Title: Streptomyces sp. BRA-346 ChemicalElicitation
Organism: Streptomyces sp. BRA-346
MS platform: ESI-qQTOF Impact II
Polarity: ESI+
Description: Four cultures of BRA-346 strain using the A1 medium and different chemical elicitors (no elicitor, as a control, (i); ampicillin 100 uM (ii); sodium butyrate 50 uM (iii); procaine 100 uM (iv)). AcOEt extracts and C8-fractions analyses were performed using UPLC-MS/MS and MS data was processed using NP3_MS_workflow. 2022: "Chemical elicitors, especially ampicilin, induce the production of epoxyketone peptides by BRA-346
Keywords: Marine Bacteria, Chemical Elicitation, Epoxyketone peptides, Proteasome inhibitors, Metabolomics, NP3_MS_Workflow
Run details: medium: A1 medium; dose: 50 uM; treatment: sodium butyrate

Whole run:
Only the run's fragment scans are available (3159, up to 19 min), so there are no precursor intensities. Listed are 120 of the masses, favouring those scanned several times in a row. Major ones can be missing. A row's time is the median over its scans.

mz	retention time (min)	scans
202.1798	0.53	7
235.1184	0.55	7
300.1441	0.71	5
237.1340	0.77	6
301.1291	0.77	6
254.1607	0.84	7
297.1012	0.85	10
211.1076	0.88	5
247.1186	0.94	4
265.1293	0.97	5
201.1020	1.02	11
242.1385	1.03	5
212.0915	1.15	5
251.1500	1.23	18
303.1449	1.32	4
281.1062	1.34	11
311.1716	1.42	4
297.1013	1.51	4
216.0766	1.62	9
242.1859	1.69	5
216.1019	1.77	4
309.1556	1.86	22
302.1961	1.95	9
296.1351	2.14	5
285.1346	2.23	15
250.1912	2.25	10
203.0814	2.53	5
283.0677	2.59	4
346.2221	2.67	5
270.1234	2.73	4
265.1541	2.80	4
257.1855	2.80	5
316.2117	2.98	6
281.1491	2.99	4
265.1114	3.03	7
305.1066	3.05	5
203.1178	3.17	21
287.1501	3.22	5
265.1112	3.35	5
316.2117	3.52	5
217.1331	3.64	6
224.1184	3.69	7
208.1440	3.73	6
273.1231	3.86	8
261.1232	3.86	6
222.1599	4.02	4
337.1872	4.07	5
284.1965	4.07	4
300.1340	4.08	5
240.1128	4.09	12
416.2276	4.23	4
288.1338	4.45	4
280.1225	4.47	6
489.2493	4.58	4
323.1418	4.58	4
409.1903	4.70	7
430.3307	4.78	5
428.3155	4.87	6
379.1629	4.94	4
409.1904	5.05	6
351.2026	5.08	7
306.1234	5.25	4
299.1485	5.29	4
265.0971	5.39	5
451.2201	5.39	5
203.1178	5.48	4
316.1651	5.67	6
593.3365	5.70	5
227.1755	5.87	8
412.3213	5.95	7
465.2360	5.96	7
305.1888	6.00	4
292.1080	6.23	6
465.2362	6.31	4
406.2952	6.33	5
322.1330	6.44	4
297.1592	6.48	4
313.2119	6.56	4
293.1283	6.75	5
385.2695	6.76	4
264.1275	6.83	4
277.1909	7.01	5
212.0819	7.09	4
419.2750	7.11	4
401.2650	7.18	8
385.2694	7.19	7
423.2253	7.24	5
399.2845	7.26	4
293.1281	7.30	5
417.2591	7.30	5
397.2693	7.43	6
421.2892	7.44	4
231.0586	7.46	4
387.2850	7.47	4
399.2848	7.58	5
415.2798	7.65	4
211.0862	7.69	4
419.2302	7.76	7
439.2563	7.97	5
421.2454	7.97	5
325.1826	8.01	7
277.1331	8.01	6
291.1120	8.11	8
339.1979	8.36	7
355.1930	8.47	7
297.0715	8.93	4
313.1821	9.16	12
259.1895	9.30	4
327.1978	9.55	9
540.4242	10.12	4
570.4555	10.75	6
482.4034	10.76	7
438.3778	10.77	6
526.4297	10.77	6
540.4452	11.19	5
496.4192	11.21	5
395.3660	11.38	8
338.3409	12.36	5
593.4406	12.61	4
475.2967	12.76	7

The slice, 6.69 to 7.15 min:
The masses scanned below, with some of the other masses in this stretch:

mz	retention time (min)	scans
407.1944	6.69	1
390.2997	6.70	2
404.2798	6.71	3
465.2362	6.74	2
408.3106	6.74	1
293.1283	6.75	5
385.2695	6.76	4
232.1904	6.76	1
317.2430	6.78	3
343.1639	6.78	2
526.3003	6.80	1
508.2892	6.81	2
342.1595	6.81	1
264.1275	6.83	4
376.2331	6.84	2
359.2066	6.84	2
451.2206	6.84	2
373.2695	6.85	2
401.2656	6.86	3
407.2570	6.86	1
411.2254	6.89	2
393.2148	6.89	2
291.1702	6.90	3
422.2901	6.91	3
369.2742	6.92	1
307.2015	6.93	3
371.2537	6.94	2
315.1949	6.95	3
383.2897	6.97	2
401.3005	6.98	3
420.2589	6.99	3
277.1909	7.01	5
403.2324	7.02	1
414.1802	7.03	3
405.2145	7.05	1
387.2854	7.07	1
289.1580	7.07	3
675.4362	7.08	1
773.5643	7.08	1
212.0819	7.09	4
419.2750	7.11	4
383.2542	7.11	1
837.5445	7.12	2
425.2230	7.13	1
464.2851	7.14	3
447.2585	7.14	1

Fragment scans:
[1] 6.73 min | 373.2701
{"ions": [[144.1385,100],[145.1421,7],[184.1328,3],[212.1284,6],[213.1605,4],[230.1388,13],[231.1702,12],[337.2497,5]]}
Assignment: C19H37N2O5+; most likely C19H36N2O5 as [M+H]+. No structure assigned. Confidence 0.96.
Assigned peaks:
144.1385 C8H18NO+
212.1284 C11H18NO3+
230.1388 C11H20NO4+
231.1702 C11H23N2O3+
337.2497 C19H33N2O3+ (2 H2O lost)

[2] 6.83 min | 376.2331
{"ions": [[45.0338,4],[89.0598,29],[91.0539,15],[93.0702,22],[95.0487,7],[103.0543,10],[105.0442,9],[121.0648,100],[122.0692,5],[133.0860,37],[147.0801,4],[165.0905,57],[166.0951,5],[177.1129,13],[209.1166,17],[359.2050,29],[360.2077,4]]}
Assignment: [M+NH4]+ of C18H30O7, probably OCCOCCOCCOCCOCCOCCOc1ccccc1. Confidence 0.77. Likely class: Phenol ethers.
Possible structures for C18H30O7 [M+NH4]+ (probability):
OCCOCCOCCOCCOCCOCCOc1ccccc1, p=0.77
none of these, p=0.23
Assigned peaks:
89.0598 C4H9O2+ (*CCOCCO)
91.0539 C7H7+
93.0702 C7H9+
95.0487 C6H7O+ (*Oc1ccccc1)
103.0543 C8H7+
121.0648 C8H9O+ (*CCOc1ccccc1)
133.0860 C6H13O3+ (*CCOCCOCCO)
147.0801 C10H11O+
165.0905 C10H13O2+ (*CCOCCOc1ccccc1)
177.1129 C8H17O4+ (*CCOCCOCCOCCO)
359.2050 C18H31O7+ (NH3 lost)

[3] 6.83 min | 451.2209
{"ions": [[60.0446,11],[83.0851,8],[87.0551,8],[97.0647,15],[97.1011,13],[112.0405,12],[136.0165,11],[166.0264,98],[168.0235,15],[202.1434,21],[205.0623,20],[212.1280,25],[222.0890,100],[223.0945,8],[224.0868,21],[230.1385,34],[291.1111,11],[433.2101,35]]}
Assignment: Precursor loses H2O to 433.2101. Small ions: 97.1011 C7H13+, 87.0551 C3H7N2O+, 83.0851 C6H11+, 60.0446 C2H6NO+.

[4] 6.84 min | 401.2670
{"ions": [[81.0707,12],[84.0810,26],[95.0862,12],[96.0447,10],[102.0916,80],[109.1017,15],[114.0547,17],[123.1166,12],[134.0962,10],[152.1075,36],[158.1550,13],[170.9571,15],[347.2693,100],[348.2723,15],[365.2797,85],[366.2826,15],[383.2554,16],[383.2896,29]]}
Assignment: Precursor loses H2O to 383.2554. Small ions: 152.1075 C9H14NO+, 134.0962 C9H12N+, 123.1166 C9H15+, 114.0547 C5H8NO2+, 109.1017 C8H13+, 102.0916 C5H12NO+, 96.0447 C5H6NO+, 95.0862 C7H11+, 84.0810 C5H10N+, 81.0707 C6H9+. Possible markers: 84.0810 (lysine or pipecolate immonium).

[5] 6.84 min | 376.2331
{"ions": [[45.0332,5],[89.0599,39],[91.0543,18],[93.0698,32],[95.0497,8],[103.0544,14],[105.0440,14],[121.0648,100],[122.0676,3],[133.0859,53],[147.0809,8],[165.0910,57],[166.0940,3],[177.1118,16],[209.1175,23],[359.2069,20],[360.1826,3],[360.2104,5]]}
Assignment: [M+NH4]+ of C18H30O7, probably OCCOCCOCCOCCOCCOCCOc1ccccc1. Confidence 0.77. Likely class: Phenol ethers.
Possible structures for C18H30O7 [M+NH4]+ (probability):
OCCOCCOCCOCCOCCOCCOc1ccccc1, p=0.77
none of these, p=0.23
Assigned peaks:
45.0332 C2H5O+
89.0599 C4H9O2+ (*CCOCCO)
91.0543 C7H7+
93.0698 C7H9+
95.0497 C6H7O+ (*Oc1ccccc1)
103.0544 C8H7+
121.0648 C8H9O+ (*CCOc1ccccc1)
133.0859 C6H13O3+ (*CCOCCOCCO)
147.0809 C10H11O+
165.0910 C10H13O2+ (*CCOCCOc1ccccc1)
177.1118 C8H17O4+ (*CCOCCOCCOCCO)
359.2069 C18H31O7+ (NH3 lost)

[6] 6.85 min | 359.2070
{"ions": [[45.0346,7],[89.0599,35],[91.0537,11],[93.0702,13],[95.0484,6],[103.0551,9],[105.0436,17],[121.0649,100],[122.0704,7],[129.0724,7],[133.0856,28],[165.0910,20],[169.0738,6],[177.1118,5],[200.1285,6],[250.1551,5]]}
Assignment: Elutes with scan 2, and the two masses fit one molecule, C18H30O7, as [M+NH4]+ there and [M+H]+ here. [M+H]+ of C18H30O7; best candidate, uncertain: OCCOCCOCCOCCOCCOCCOc1ccccc1. Confidence 0.65. Likely class: Phenol ethers.
Possible structures for C18H30O7 [M+H]+ (probability):
OCCOCCOCCOCCOCCOCCOc1ccccc1, p=0.65
none of these, p=0.35
Assigned peaks:
89.0599 C4H9O2+
91.0537 C7H7+
93.0702 C7H9+
95.0484 C6H7O+
103.0551 C8H7+
121.0649 C8H9O+
133.0856 C6H13O3+
165.0910 C10H13O2+
177.1118 C8H17O4+

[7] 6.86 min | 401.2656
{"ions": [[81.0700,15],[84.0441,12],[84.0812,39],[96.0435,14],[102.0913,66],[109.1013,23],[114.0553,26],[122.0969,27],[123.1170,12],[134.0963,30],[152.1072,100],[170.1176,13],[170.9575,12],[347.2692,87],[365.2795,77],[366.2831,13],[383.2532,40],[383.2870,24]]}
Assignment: C20H37N2O6+; most likely C20H36N2O6 as [M+H]+. No structure assigned. Confidence 0.90. Likely class: Carboxylic acids and derivatives. This scan alone may not settle the call.
Possible structures for C20H36N2O6 [M+H]+ (probability):
C=C(C)CC(NC(=O)C(CO)NC(=O)CCCCC(C)C)C(O)C1(CO)CO1 (in silico), p=0.17
none of these, p=0.83
Assigned peaks:
81.0700 C6H9+
84.0441 C4H6NO+
84.0812 C5H10N+
96.0435 C5H6NO+
102.0913 C5H12NO+
109.1013 C8H13+
114.0553 C5H8NO2+
122.0969 C8H12N+
123.1170 C9H15+
134.0963 C9H12N+
152.1072 C9H14NO+
170.1176 C9H16NO2+
383.2532 C20H35N2O5+ (H2O lost)

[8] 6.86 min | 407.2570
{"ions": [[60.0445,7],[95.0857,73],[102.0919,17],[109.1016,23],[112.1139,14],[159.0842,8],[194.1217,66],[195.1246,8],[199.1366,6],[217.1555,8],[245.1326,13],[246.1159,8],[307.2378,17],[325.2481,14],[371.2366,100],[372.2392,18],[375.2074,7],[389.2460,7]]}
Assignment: Formula candidates: C19H39N2O5S+ 0.15. Precursor loses 2 H2O to 371.2366. Small ions: 109.1016 C8H13+, 102.0919 C5H12NO+, 95.0857 C7H11+, 60.0445 C2H6NO+.

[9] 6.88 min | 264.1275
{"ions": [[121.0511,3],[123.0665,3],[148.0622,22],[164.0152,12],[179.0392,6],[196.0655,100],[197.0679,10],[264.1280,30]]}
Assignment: C12H18N5S+; most likely C12H17N5S as [M+H]+. No structure assigned. Confidence 0.99. Likely class: Imidazopyrimidines.
Possible structures for C12H17N5S [M+H]+ (probability):
CSc1nc(NCC=C(C)C)c2ncn(C)c2n1, p=0.48
CSc1nc(NCC=C(C)C)c2c(ncn2C)n1, p=0.05
CSc1nc(NCC=C(C)C)c2n[nH]c(C)c2n1, p=0.03
CSc1nc(NCC=C(C)C)c2[nH]c(C)nc2n1 (in silico), p=0.03
none of these, p=0.41
Assigned peaks:
148.0622 C6H6N5+
164.0152 C6H4N4S+•
179.0392 C7H7N4S+ (C5H11N lost)
196.0655 C7H10N5S+ (C5H8 lost)
264.1280 precursor

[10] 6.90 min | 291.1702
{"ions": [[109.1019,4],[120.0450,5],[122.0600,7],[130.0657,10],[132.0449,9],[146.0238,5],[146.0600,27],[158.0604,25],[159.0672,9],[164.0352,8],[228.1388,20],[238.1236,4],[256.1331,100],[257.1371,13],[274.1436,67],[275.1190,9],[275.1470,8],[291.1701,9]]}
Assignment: Ion formula C16H23N2O3+; adduct and structure open. Confidence 1.00.
Assigned peaks:
109.1019 C8H13+
120.0450 C7H6NO+
122.0600 C7H8NO+
130.0657 C9H8N+
132.0449 C8H6NO+
146.0600 C9H8NO+
158.0604 C10H8NO+
228.1388 C15H18NO+ (CH5NO2 lost)
238.1236 C16H16NO+ (2 H2O + NH3 lost)
256.1331 C16H18NO2+ (H2O + NH3 lost)
274.1436 C16H20NO3+ (NH3 lost)
291.1701 precursor

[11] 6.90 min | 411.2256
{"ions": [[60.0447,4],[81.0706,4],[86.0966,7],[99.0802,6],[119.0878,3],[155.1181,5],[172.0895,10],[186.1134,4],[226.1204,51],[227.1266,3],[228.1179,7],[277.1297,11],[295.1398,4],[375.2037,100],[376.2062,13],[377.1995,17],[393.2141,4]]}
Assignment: Comes out with scan 1, and the two masses fit one molecule, C19H36N2O5, as [M+H]+ there and [M+K]+ here. That would make the ion C19H36KN2O5+.
Assigned peaks:
60.0447 C2H6NO+
81.0706 C6H9+
86.0966 C5H12N+
99.0802 C6H11O+
155.1181 C8H15N2O+
226.1204 C10H21KNO2+
277.1297 C13H22KN2O2+
375.2037 C19H32KN2O3+ (2 H2O lost)
393.2141 C19H34KN2O4+ (H2O lost)

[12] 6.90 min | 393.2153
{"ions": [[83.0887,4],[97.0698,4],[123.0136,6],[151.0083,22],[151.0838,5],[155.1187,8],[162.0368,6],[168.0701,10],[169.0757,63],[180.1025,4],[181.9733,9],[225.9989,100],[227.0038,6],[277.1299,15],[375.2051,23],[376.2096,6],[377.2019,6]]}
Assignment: Precursor loses H2O to 375.2051. Small ions: 155.1187 C8H15N2O+.

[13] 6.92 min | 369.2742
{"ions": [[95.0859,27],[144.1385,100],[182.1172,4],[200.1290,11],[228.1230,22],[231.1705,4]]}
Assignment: Ion formula C20H37N2O4+; adduct and structure open. Confidence 0.95. Likely class: Carboxylic acids and derivatives.
Assigned peaks:
95.0859 C7H11+
144.1385 C8H18NO+
182.1172 C10H16NO2+
200.1290 C10H18NO3+
228.1230 C11H18NO4+

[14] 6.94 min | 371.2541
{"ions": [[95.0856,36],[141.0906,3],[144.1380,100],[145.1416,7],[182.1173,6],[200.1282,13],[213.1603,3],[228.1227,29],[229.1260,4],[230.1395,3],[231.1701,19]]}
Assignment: C19H35N2O5+; most likely C19H34N2O5 as [M+H]+. No structure assigned. Confidence 0.86.
Assigned peaks:
95.0856 C7H11+
144.1380 C8H18NO+
182.1173 C10H16NO2+
200.1282 C10H18NO3+
228.1227 C11H18NO4+
231.1701 C11H23N2O3+

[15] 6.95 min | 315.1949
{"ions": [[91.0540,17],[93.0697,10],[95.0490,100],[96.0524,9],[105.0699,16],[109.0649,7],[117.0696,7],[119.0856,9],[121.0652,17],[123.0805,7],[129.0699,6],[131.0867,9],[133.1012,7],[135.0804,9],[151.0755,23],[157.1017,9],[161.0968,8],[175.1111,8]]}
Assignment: Ion formula C20H27O3+; adduct and structure open. Confidence 1.00.
Assigned peaks:
91.0540 C7H7+
93.0697 C7H9+
95.0490 C6H7O+
105.0699 C8H9+
109.0649 C7H9O+
117.0696 C9H9+
119.0856 C9H11+
121.0652 C8H9O+
123.0805 C8H11O+
129.0699 C10H9+
133.1012 C10H13+
135.0804 C9H11O+
151.0755 C9H11O2+
157.1017 C12H13+
161.0968 C11H13O+
175.1111 C12H15O+

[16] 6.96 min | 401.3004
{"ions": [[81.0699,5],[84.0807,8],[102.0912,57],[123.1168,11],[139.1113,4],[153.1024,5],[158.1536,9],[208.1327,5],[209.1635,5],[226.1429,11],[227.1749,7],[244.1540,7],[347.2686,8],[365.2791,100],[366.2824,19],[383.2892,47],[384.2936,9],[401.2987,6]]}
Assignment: C21H41N2O5+; most likely C21H40N2O5 as [M+H]+. No structure assigned. Confidence 0.78.
Assigned peaks:
81.0699 C6H9+
84.0807 C5H10N+
102.0912 C5H12NO+
123.1168 C9H15+
139.1113 C9H15O+
153.1024 C8H13N2O+
158.1536 C9H20NO+
208.1327 C12H18NO2+
226.1429 C12H20NO3+
227.1749 C12H23N2O2+
244.1540 C12H22NO4+
347.2686 C21H35N2O2+ (3 H2O lost)
365.2791 C21H37N2O3+ (2 H2O lost)
383.2892 C21H39N2O4+ (H2O lost)
401.2987 precursor

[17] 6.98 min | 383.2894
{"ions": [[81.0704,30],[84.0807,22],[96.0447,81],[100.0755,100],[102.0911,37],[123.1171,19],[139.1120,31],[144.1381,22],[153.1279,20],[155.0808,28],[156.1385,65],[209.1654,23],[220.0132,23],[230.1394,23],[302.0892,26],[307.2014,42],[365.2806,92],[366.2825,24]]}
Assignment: Appears at about the same time as scan 16, and the two masses fit one molecule, C21H40N2O5, as [M+H]+ there and [M+H-H2O]+ here. That would make the ion C21H39N2O4+.
Assigned peaks:
81.0704 C6H9+
84.0807 C5H10N+
96.0447 C5H6NO+
100.0755 C5H10NO+
102.0911 C5H12NO+
123.1171 C9H15+
139.1120 C9H15O+
144.1381 C8H18NO+
153.1279 C10H17O+
155.0808 C7H11N2O2+
156.1385 C9H18NO+
209.1654 C12H21N2O+
230.1394 C11H20NO4+
365.2806 C21H37N2O3+ (H2O lost)

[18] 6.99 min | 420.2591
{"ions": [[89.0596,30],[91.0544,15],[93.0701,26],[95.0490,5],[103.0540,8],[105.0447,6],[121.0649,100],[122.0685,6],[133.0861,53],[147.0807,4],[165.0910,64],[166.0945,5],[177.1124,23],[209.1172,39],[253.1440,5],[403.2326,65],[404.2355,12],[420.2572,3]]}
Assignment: [M+NH4]+ of C20H34O8, probably OCCOCCOCCOCCOCCOCCOCCOc1ccccc1. Confidence 0.77. Likely class: Phenol ethers.
Possible structures for C20H34O8 [M+NH4]+ (probability):
OCCOCCOCCOCCOCCOCCOCCOc1ccccc1, p=0.77
none of these, p=0.23
Assigned peaks:
89.0596 C4H9O2+ (*CCOCCO)
91.0544 C7H7+
93.0701 C7H9+
95.0490 C6H7O+ (*Oc1ccccc1)
103.0540 C8H7+
121.0649 C8H9O+ (*CCOc1ccccc1)
133.0861 C6H13O3+ (*CCOCCOCCO)
165.0910 C10H13O2+ (*CCOCCOc1ccccc1)
177.1124 C8H17O4+ (*CCOCCOCCOCCO)
209.1172 C12H17O3+ (*CCOCCOCCOc1ccccc1)
403.2326 C20H35O8+ (NH3 lost)
420.2572 precursor

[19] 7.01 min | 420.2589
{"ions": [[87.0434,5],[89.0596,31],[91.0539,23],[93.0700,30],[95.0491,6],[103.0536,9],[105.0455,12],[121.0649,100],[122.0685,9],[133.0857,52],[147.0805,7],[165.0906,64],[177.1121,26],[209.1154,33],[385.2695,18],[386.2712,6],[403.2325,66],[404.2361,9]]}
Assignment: [M+NH4]+ of C20H34O8, probably OCCOCCOCCOCCOCCOCCOCCOc1ccccc1. Confidence 0.76. Likely class: Phenol ethers.
Possible structures for C20H34O8 [M+NH4]+ (probability):
OCCOCCOCCOCCOCCOCCOCCOc1ccccc1, p=0.76
none of these, p=0.24
Assigned peaks:
87.0434 C4H7O2+
89.0596 C4H9O2+ (*CCOCCO)
91.0539 C7H7+
93.0700 C7H9+
95.0491 C6H7O+ (*Oc1ccccc1)
103.0536 C8H7+
121.0649 C8H9O+ (*CCOc1ccccc1)
133.0857 C6H13O3+ (*CCOCCOCCO)
147.0805 C10H11O+
165.0906 C10H13O2+ (*CCOCCOc1ccccc1)
177.1121 C8H17O4+ (*CCOCCOCCOCCO)
403.2325 C20H35O8+ (NH3 lost)

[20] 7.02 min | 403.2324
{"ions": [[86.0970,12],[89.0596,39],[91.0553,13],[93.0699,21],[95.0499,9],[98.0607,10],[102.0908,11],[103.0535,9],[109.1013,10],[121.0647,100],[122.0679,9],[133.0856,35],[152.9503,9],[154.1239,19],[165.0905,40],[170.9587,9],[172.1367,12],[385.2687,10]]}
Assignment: Comes out with scan 18, and together they fit one molecule, C20H34O8, as [M+NH4]+ there and [M+H]+ here. From this scan alone: Small ions: 109.1013 C8H13+, 103.0535 C8H7+, 98.0607 C5H8NO+, 95.0499 C6H7O+, 93.0699 C7H9+, 89.0596 C4H9O2+, 86.0970 C5H12N+. Possible markers: 89.0596 (polyethylene glycol unit).

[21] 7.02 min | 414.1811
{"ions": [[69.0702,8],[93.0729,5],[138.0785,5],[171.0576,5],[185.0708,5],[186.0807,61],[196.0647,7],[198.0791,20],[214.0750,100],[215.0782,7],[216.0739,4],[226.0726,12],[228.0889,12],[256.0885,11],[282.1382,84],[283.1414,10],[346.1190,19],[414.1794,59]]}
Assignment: Precursor loses C5H8 to 346.1190, C5H8O4 to 282.1382. Small ions: 69.0702 C5H9+.

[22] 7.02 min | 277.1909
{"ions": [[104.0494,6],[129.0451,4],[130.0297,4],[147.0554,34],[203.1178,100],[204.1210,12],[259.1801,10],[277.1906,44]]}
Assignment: C16H25N2O2+; most likely C16H24N2O2 as [M+H]+. No structure assigned. Confidence 0.99.
Possible structures for C16H24N2O2 [M+H]+ (probability):
CCCCN(CCCC)C(=N)c1ccccc1C(=O)O (in silico), p=0.14
CCCCN(C=Nc1ccccc1C(=O)O)CCCC (in silico), p=0.05
3,3-dibutoxyisoindol-1-amine, CCCCOC1(OCCCC)N=C(N)c2ccccc21, p=0.04
none of these, p=0.77
Assigned peaks:
104.0494 C7H6N+
147.0554 C8H7N2O+
203.1178 C12H15N2O+ (C4H10O lost)
259.1801 C16H23N2O+ (H2O lost)
277.1906 precursor

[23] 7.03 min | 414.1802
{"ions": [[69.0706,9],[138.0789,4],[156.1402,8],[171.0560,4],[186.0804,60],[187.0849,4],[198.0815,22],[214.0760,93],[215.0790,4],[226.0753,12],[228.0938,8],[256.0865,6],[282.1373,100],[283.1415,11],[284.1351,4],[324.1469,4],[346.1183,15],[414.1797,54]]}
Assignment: Precursor loses C5H8 to 346.1183, C5H8O4 to 282.1373. Small ions: 69.0706 C5H9+.

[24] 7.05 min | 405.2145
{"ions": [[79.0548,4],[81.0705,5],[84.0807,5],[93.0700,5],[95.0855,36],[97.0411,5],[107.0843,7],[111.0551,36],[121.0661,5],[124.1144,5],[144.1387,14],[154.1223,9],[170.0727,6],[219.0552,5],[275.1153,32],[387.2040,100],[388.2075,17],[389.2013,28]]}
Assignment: Precursor loses H2O to 387.2040. Small ions: 144.1387 C8H18NO+, 111.0551 C5H7N2O+, 95.0855 C7H11+, 84.0807 C5H10N+.

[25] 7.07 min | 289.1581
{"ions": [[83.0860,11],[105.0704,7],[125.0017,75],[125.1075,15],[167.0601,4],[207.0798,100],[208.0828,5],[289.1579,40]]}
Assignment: Ion formula probably C13H25N2O3S+. Confidence 0.67.
Possible structures for C13H24N2O3S [M+H]+ (probability):
(cyclohexylamino)-cyclohexyliminomethanesulfonic acid, O=S(=O)(O)C(=NC1CCCCC1)NC1CCCCC1, p=0.46
none of these, p=0.54
Assigned peaks:
83.0860 C6H11+
105.0704 C8H9+
125.1075 C7H13N2+
207.0798 C7H15N2O3S+ (C6H10 lost)
289.1579 precursor

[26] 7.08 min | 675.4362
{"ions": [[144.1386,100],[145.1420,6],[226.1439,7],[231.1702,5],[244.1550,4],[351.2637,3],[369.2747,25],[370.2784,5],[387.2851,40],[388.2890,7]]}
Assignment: Formula candidates: C41H59N2O6+ 0.09. Small ions: 144.1386 C8H18NO+.

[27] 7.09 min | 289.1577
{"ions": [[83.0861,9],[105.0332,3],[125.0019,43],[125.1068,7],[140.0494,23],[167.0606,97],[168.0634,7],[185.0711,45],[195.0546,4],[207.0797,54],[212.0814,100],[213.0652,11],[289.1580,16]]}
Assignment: Small ions: 125.1068 C7H13N2+, 83.0861 C6H11+.

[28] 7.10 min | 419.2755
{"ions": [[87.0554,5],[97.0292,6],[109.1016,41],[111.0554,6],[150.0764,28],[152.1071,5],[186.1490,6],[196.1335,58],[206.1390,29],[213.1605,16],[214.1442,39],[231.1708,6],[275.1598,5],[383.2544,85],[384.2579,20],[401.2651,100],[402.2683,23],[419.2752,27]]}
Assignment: C20H39N2O7+; most likely C20H38N2O7 as [M+H]+. No structure assigned. Confidence 0.79.
Assigned peaks:
87.0554 C3H7N2O+
97.0292 C5H5O2+
109.1016 C8H13+
111.0554 C5H7N2O+
150.0764 C5H12NO4+
152.1071 C9H14NO+
186.1490 C10H20NO2+
196.1335 C11H18NO2+
206.1390 C9H20NO4+
213.1605 C11H21N2O2+
214.1442 C11H20NO3+
231.1708 C11H23N2O3+
275.1598 C12H23N2O5+
383.2544 C20H35N2O5+ (2 H2O lost)
401.2651 C20H37N2O6+ (H2O lost)
419.2752 precursor

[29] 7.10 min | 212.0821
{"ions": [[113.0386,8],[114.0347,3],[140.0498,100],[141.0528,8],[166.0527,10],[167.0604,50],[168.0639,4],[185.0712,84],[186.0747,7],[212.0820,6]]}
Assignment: Ion formula C12H10N3O+; adduct and structure open. Confidence 1.00.
Assigned peaks:
113.0386 C9H5+ (C3H5N3O lost)
140.0498 C10H6N+ (C2H4N2O lost)
167.0604 C11H7N2+ (CH3NO lost)
185.0712 C11H9N2O+ (HCN lost)
212.0820 precursor

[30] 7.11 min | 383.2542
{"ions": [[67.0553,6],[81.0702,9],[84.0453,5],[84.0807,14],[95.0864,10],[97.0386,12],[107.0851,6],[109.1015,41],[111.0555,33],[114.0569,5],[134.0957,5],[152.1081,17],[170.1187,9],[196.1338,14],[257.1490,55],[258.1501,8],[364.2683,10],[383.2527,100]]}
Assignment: Appears at about the same time as scan 28, and together they fit one molecule, C20H38N2O7, as [M+H]+ there and [M+H-2H2O]+ here. So this ion is probably C20H35N2O5+.
Assigned peaks:
81.0702 C6H9+
84.0453 C4H6NO+
84.0807 C5H10N+
95.0864 C7H11+
107.0851 C8H11+
109.1015 C8H13+
111.0555 C5H7N2O+
134.0957 C9H12N+
196.1338 C11H18NO2+
257.1490 C12H21N2O4+
383.2527 precursor

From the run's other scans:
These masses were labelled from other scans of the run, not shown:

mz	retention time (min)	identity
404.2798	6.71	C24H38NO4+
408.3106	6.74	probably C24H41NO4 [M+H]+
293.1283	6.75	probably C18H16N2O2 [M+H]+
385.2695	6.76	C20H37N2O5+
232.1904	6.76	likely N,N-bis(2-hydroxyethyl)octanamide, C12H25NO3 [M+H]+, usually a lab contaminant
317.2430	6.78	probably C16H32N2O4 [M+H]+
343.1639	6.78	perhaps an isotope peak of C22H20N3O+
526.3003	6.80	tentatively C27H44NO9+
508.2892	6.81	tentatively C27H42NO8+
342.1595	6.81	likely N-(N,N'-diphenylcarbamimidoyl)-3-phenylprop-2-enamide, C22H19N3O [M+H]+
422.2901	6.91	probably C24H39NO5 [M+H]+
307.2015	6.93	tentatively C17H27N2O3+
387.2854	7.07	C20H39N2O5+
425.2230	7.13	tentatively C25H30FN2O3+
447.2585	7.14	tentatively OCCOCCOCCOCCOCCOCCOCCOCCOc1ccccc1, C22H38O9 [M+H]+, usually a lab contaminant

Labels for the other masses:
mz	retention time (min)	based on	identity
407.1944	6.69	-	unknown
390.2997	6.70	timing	probably [M+H-H2O]+ of the molecule that gives 408.3106 (C24H41NO4)
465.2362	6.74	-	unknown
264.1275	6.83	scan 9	probably C12H17N5S [M+H]+
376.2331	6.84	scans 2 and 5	likely OCCOCCOCCOCCOCCOCCOc1ccccc1, C18H30O7 [M+NH4]+, usually a lab contaminant
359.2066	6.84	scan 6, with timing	probably [M+H]+ of the molecule that gives 376.2331 (likely OCCOCCOCCOCCOCCOCCOc1ccccc1), usually a lab contaminant
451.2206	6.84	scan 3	unknown
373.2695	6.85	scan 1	probably C19H36N2O5 [M+H]+
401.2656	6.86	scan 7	probably C20H36N2O6 [M+H]+
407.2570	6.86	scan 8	unknown
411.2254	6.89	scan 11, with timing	probably [M+K]+ of the molecule that gives 373.2695 (C19H36N2O5)
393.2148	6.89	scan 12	unknown
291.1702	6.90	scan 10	C16H23N2O3+
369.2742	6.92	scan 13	C20H37N2O4+
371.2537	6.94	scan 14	probably C19H34N2O5 [M+H]+
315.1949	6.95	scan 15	C20H27O3+
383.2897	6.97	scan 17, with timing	probably [M+H-H2O]+ of the molecule that gives 401.3005 (C21H40N2O5)
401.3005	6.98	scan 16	probably C21H40N2O5 [M+H]+
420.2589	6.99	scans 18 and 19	likely OCCOCCOCCOCCOCCOCCOCCOc1ccccc1, C20H34O8 [M+NH4]+, usually a lab contaminant
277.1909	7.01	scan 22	probably C16H24N2O2 [M+H]+
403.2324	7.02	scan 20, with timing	probably [M+H]+ of the molecule that gives 420.2589 (likely OCCOCCOCCOCCOCCOCCOCCOc1ccccc1), usually a lab contaminant
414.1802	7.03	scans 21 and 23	unknown
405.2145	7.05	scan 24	unknown
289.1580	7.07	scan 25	tentatively C13H25N2O3S+
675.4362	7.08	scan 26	unknown
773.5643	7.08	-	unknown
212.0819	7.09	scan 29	C12H10N3O+
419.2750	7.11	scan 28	probably C20H38N2O7 [M+H]+
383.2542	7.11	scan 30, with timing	probably [M+H-2H2O]+ of the molecule that gives 419.2750 (C20H38N2O7)
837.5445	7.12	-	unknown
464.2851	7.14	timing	probably [M+NH4]+ of the molecule that gives 447.2585 (tentatively OCCOCCOCCOCCOCCOCCOCCOCCOc1ccccc1), usually a lab contaminant

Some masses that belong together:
- At 6.74 min, 2 masses probably come from one molecule, C24H41NO4: 408.3106 [M+H]+ and 390.2997 [M+H-H2O]+.
- At 6.84 min, 2 masses probably come from one molecule, likely OCCOCCOCCOCCOCCOCCOc1ccccc1 (C18H30O7), usually a lab contaminant: 376.2331 [M+NH4]+ and 359.2066 [M+H]+.
- At 6.85 min, 2 masses probably come from one molecule, C19H36N2O5: 373.2695 [M+H]+ and 411.2254 [M+K]+.
- At 6.98 min, 2 masses probably come from one molecule, C21H40N2O5: 401.3005 [M+H]+ and 383.2897 [M+H-H2O]+.
- At 6.99 min, 2 masses probably come from one molecule, likely OCCOCCOCCOCCOCCOCCOCCOc1ccccc1 (C20H34O8), usually a lab contaminant: 420.2589 [M+NH4]+ and 403.2324 [M+H]+.
- At 7.11 min, 2 masses probably come from one molecule, C20H38N2O7: 419.2750 [M+H]+ and 383.2542 [M+H-2H2O]+.
- At 7.14 min, 2 masses probably come from one molecule, tentatively OCCOCCOCCOCCOCCOCCOCCOCCOc1ccccc1 (C22H38O9), usually a lab contaminant: 447.2585 [M+H]+ and 464.2851 [M+NH4]+.